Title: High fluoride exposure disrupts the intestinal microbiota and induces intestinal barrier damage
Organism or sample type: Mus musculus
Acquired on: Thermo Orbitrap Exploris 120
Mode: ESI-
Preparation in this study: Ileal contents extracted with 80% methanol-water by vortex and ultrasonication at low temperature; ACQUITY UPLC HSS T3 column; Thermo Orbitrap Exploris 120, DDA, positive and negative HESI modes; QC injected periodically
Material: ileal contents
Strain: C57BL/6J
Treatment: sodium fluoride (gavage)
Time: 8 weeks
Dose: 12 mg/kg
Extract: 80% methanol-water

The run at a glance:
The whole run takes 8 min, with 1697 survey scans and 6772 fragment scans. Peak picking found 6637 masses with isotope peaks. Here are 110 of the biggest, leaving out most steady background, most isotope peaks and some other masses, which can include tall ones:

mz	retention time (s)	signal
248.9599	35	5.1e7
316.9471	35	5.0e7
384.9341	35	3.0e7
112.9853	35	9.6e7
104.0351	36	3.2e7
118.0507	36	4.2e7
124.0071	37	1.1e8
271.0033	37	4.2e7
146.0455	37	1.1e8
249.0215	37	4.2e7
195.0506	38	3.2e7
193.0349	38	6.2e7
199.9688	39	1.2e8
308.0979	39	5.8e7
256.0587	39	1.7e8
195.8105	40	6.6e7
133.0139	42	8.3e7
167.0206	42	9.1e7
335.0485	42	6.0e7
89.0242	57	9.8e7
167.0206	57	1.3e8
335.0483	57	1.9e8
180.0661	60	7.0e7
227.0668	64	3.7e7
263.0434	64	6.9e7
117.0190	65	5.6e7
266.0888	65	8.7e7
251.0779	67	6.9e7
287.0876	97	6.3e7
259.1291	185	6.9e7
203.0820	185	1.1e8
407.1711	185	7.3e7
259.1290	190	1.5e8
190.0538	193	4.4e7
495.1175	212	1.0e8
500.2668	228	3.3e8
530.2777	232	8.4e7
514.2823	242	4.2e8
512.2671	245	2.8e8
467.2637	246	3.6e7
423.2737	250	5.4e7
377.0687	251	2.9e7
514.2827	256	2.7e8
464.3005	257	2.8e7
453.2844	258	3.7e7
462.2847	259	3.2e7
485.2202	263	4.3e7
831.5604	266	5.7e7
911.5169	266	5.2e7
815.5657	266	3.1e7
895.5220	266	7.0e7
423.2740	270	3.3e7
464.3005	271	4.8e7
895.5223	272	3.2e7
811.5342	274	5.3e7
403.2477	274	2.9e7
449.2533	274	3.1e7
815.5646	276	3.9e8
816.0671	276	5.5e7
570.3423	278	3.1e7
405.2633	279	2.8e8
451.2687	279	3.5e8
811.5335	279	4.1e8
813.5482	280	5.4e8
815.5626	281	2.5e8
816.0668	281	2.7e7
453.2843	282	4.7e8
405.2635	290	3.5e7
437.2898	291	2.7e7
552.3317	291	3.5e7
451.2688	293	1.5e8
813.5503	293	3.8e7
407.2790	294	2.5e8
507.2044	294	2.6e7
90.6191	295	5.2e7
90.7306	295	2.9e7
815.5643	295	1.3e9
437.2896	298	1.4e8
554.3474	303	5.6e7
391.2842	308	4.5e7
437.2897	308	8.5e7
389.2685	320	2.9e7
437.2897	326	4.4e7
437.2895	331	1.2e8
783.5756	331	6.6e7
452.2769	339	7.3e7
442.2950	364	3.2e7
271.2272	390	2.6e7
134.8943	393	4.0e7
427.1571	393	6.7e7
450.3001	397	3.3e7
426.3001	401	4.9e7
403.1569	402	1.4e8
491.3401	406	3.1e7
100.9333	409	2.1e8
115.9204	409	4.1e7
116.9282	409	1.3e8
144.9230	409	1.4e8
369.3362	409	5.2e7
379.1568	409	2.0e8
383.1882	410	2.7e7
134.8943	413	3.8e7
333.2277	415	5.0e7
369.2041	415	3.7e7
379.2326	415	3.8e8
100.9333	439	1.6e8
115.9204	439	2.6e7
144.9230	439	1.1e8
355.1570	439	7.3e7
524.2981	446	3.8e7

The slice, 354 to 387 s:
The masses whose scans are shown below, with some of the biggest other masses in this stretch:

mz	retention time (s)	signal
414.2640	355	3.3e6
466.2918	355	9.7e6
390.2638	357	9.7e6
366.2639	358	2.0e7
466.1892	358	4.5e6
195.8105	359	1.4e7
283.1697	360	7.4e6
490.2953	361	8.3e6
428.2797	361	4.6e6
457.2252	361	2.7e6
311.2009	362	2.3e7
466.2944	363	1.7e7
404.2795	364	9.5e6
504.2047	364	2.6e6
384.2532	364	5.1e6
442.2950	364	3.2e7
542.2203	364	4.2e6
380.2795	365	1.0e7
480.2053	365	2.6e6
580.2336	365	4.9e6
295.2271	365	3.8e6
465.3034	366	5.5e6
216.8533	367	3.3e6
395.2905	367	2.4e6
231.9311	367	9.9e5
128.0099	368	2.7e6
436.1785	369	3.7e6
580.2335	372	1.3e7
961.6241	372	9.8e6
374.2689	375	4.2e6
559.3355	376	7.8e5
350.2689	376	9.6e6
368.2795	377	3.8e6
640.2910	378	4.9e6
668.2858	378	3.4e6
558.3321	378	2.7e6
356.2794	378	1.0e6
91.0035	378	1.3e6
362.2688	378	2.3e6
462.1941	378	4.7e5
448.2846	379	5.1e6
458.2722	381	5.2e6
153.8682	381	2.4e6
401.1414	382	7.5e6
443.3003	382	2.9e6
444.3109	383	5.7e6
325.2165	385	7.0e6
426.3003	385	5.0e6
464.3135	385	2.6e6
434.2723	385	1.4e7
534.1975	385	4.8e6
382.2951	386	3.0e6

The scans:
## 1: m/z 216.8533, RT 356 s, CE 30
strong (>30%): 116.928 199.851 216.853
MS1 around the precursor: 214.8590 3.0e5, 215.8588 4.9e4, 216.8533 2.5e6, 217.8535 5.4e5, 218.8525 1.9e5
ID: Likely inorganic or metal-containing ion.

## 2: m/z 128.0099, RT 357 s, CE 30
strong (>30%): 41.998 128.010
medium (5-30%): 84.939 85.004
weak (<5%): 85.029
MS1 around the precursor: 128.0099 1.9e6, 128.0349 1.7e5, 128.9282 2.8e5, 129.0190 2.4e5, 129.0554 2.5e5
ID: Ion formula C3H2N3O3-; adduct and structure open.
Annotated peaks: 41.998 = CNO- (loss of C2H2N2O2); 85.004 = C2HN2O2- (loss of HNCO); 128.010 = precursor

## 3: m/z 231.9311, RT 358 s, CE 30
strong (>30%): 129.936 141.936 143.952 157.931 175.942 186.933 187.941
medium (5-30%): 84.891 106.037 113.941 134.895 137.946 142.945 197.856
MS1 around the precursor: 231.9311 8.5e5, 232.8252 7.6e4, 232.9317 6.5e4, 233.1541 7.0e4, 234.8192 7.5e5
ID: Likely inorganic or metal-containing ion.

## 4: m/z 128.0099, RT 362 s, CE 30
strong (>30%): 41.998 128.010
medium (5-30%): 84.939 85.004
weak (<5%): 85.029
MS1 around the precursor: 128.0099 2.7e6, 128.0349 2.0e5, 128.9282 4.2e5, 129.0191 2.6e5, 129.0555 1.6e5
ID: Ion formula C3H2N3O3-; adduct and structure open.
Annotated peaks: 41.998 = CNO- (loss of C2H2N2O2); 85.004 = C2HN2O2- (loss of HNCO); 128.010 = precursor

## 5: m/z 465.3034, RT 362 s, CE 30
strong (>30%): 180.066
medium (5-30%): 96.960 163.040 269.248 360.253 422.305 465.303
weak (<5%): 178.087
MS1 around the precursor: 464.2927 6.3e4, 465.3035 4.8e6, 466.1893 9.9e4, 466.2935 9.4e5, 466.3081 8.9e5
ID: Ion formula C27H45O4S-; adduct and structure open. This scan alone may not settle the call. Some main peaks are unassigned, so the spectrum may be mixed.

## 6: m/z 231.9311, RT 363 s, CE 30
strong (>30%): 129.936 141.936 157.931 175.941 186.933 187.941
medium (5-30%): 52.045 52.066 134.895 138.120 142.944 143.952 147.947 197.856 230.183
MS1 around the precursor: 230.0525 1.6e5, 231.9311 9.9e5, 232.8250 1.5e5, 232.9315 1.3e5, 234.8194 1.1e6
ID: Likely inorganic or metal-containing ion.

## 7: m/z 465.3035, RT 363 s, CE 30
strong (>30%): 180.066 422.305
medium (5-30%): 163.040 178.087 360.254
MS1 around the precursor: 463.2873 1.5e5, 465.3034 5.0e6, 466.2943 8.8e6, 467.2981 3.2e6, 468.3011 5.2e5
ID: Ion formula C27H45O4S-; adduct and structure open. This scan alone may not settle the call. Some main peaks are unassigned, so the spectrum may be mixed.

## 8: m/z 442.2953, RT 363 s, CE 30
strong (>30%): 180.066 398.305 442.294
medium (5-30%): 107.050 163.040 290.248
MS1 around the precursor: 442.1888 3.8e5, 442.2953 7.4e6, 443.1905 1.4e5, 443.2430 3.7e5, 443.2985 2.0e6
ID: Ion formula C27H40NO4-; adduct and structure open.
Annotated peaks: 107.050 = C7H7O-; 163.040 = C9H7O3-; 180.066 = C9H10NO3-; 290.248 = C19H32NO- (loss of C8H8O3); 398.305 = C26H40NO2- (loss of CO2); 442.294 = precursor

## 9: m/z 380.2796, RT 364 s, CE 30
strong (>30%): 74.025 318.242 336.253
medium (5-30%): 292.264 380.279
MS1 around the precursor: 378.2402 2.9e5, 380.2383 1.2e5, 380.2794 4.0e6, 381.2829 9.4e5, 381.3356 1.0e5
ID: Ion formula C22H38NO4-; adduct and structure open. May be an in-source fragment.
Annotated peaks: 74.025 = C2H4NO2-; 292.264 = C19H34NO- (loss of C3H4O3); 318.242 = C20H32NO2- (loss of C2H6O2); 336.253 = C20H34NO3- (loss of C2H4O); 380.279 = precursor

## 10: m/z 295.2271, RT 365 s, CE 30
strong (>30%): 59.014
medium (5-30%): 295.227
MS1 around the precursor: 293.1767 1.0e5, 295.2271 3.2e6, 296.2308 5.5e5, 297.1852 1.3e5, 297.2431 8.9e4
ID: Ion formula C18H31O3-; adduct and structure open.
Annotated peaks: 59.014 = C2H3O2-; 295.227 = precursor

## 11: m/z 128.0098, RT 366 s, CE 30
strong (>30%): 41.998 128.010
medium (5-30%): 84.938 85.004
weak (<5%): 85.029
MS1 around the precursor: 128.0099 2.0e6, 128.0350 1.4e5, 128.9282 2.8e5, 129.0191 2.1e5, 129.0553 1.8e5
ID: Ion formula C3H2N3O3-; adduct and structure open.
Annotated peaks: 41.998 = CNO- (loss of C2H2N2O2); 85.004 = C2HN2O2- (loss of HNCO); 128.010 = precursor

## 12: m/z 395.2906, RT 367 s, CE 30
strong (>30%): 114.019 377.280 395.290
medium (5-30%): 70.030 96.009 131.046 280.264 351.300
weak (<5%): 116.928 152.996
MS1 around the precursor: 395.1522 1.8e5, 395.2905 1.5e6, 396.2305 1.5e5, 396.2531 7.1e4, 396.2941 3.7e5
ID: Ion formula C22H39N2O4-; adduct and structure open.
Annotated peaks: 70.030 = C3H4NO-; 96.009 = C4H2NO2-; 114.019 = C4H4NO3-; 131.046 = C4H7N2O3-; 280.264 = C18H34NO- (loss of C4H5NO3); 351.300 = C21H39N2O2- (loss of CO2); 377.280 = C22H37N2O3- (loss of H2O); 395.290 = precursor

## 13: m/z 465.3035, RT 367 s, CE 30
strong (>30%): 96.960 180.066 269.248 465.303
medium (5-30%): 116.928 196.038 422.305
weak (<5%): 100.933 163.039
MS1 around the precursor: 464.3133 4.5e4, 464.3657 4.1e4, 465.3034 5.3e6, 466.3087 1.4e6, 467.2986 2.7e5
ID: [M-H]- of C27H46O4S: cholesterol sulfate, CC(C)CCCC(C)C1CCC2C3CC=C4CC(OS(=O)(=O)O)CCC4(C)C3CCC12C, or an isomer much like it. Likely class: Steroids and steroid derivatives.
Chance of each structure for C27H46O4S [M-H]-: cholesterol sulfate, CC(C)CCCC(C)C1CCC2C3CC=C4CC(OS(=O)(=O)O)CCC4(C)C3CCC12C, p=0.44; CCC(C)CCC(C)C1CCC2C3CC=C4CC(OS(=O)(=O)O)CCC4(C)C3CCC12C (in silico), p=0.03; something else, p=0.53
Annotated peaks: 96.960 = HO4S-; 163.039 = C9H7O3-; 269.248 = C17H33O2- (loss of C10H12O2S); 465.303 = precursor

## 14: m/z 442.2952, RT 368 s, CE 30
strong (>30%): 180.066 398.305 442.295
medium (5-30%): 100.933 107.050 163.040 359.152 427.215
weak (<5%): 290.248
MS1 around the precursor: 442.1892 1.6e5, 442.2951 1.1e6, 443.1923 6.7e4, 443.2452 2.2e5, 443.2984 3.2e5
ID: Ion formula C27H40NO4-; adduct and structure open.
Annotated peaks: 107.050 = C7H7O-; 163.040 = C9H7O3-; 180.066 = C9H10NO3-; 290.248 = C19H32NO- (loss of C8H8O3); 398.305 = C26H40NO2- (loss of CO2); 442.295 = precursor

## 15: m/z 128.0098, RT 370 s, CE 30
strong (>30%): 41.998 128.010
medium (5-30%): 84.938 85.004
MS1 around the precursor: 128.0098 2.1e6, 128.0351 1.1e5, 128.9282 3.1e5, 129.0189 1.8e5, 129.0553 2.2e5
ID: Ion formula C3H2N3O3-; adduct and structure open.
Annotated peaks: 41.998 = CNO- (loss of C2H2N2O2); 85.004 = C2HN2O2- (loss of HNCO); 128.010 = precursor

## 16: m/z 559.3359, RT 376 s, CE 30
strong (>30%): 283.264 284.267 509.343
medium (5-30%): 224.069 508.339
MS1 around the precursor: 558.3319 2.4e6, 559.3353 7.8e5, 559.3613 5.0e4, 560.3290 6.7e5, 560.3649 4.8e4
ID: Ion formula C26H54ClNO7P-; adduct and structure open. What was isolated is the M+1 isotope of that ion.

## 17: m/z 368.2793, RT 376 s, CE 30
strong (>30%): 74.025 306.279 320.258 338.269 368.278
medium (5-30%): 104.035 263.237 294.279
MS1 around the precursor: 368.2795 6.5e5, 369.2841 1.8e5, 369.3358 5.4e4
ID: C21H38NO4-; most likely C21H39NO4 as [M-H]-. No structure assigned.
Annotated peaks: 74.025 = C2H4NO2-; 104.035 = C3H6NO3-; 263.237 = C18H31O- (loss of C3H7NO3); 294.279 = C19H36NO- (loss of C2H2O3); 306.279 = C20H36NO- (loss of CH2O3); 320.258 = C20H34NO2- (loss of CH4O2); 338.269 = C20H36NO3- (loss of CH2O); 368.278 = precursor

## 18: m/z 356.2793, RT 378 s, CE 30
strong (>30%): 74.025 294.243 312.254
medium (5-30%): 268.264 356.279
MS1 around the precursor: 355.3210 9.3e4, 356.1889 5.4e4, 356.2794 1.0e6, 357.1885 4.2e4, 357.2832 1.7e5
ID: Likely Thr-C16:0, CCCCCCCCCCCCCCCC(=O)NC(C(=O)O)C(C)O or a close isomer (C20H39NO4, [M-H]-).
Annotated peaks: 74.025 = C2H4NO2-; 268.264 = C17H34NO- (loss of C3H4O3); 294.243 = C18H32NO2- (loss of C2H6O2); 312.254 = C18H34NO3- (loss of C2H4O); 356.279 = precursor

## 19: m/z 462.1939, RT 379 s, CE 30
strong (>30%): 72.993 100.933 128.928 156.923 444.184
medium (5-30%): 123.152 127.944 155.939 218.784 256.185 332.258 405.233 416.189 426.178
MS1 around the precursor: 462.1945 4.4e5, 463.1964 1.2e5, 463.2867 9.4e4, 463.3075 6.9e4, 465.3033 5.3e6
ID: Neutral losses: H2O to 444.184, CH2O2 to 416.189.

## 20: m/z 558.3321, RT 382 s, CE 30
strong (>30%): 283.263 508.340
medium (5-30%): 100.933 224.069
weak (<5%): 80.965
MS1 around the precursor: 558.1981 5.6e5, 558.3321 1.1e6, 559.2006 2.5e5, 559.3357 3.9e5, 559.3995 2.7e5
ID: Likely the lipid LPC 18:0 (C26H54NO7P, [M+Cl]-).
Annotated peaks: 283.263 = C18H35O2-

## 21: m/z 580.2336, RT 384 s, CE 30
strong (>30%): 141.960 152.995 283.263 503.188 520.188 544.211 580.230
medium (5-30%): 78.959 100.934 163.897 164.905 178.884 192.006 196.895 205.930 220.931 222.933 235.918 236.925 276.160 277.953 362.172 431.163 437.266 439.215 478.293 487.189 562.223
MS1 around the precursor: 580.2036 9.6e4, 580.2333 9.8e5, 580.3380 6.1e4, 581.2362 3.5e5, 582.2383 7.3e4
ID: Neutral losses: H2O to 562.223. Tentative formulas, best first: C25H43NO10PS-, score 0.15.

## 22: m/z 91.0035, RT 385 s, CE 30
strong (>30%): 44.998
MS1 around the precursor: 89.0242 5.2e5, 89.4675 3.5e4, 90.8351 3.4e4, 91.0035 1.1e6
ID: Ion formula C2H3O4-; adduct and structure open. This scan alone may not settle the call.
Annotated peaks: 44.998 = CHO2- (loss of CH2O2)

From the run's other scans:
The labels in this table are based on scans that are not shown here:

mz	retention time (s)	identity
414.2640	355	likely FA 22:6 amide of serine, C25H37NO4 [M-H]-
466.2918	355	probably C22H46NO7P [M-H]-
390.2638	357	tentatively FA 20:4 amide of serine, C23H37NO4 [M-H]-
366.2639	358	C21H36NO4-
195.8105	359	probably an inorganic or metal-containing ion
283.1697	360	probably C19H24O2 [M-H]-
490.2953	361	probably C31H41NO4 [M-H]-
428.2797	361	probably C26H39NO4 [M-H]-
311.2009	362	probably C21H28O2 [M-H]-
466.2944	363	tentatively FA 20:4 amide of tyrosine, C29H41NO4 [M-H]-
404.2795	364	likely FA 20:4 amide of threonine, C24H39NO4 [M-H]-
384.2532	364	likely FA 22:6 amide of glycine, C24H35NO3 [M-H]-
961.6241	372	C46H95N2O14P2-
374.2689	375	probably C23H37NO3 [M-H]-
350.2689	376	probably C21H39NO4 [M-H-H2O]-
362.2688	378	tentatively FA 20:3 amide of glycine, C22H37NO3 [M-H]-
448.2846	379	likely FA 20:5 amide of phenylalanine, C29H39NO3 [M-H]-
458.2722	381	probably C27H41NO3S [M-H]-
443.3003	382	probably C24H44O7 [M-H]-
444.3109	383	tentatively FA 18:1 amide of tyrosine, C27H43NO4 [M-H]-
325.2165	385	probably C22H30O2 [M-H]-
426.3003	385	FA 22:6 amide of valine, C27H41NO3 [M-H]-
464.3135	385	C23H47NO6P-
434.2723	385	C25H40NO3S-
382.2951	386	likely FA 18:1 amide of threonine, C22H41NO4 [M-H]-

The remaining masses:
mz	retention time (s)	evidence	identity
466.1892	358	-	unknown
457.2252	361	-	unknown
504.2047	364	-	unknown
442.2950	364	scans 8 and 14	C27H40NO4-
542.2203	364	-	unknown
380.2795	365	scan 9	C22H38NO4-
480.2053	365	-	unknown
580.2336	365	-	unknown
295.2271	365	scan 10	C18H31O3-
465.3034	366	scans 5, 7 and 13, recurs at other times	cholesterol sulfate or an isomer, C27H46O4S [M-H]- (perhaps background, or a peak's tail)
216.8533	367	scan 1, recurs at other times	probably an inorganic or metal-containing ion (perhaps background, or a peak's tail)
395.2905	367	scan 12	C22H39N2O4-
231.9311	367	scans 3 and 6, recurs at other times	probably an inorganic or metal-containing ion (perhaps background, or a peak's tail)
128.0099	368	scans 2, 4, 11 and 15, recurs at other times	C3H2N3O3- (perhaps background, or a peak's tail)
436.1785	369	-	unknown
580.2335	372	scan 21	unknown
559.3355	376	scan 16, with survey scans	probably an isotope peak of 558.3321
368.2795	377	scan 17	probably C21H39NO4 [M-H]-
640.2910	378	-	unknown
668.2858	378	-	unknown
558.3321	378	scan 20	likely LPC 18:0, C26H54NO7P [M+Cl]-
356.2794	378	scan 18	likely Thr-C16:0 or an isomer, C20H39NO4 [M-H]-
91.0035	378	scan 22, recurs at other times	probably C2H3O4- (perhaps background, or a peak's tail)
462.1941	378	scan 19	unknown
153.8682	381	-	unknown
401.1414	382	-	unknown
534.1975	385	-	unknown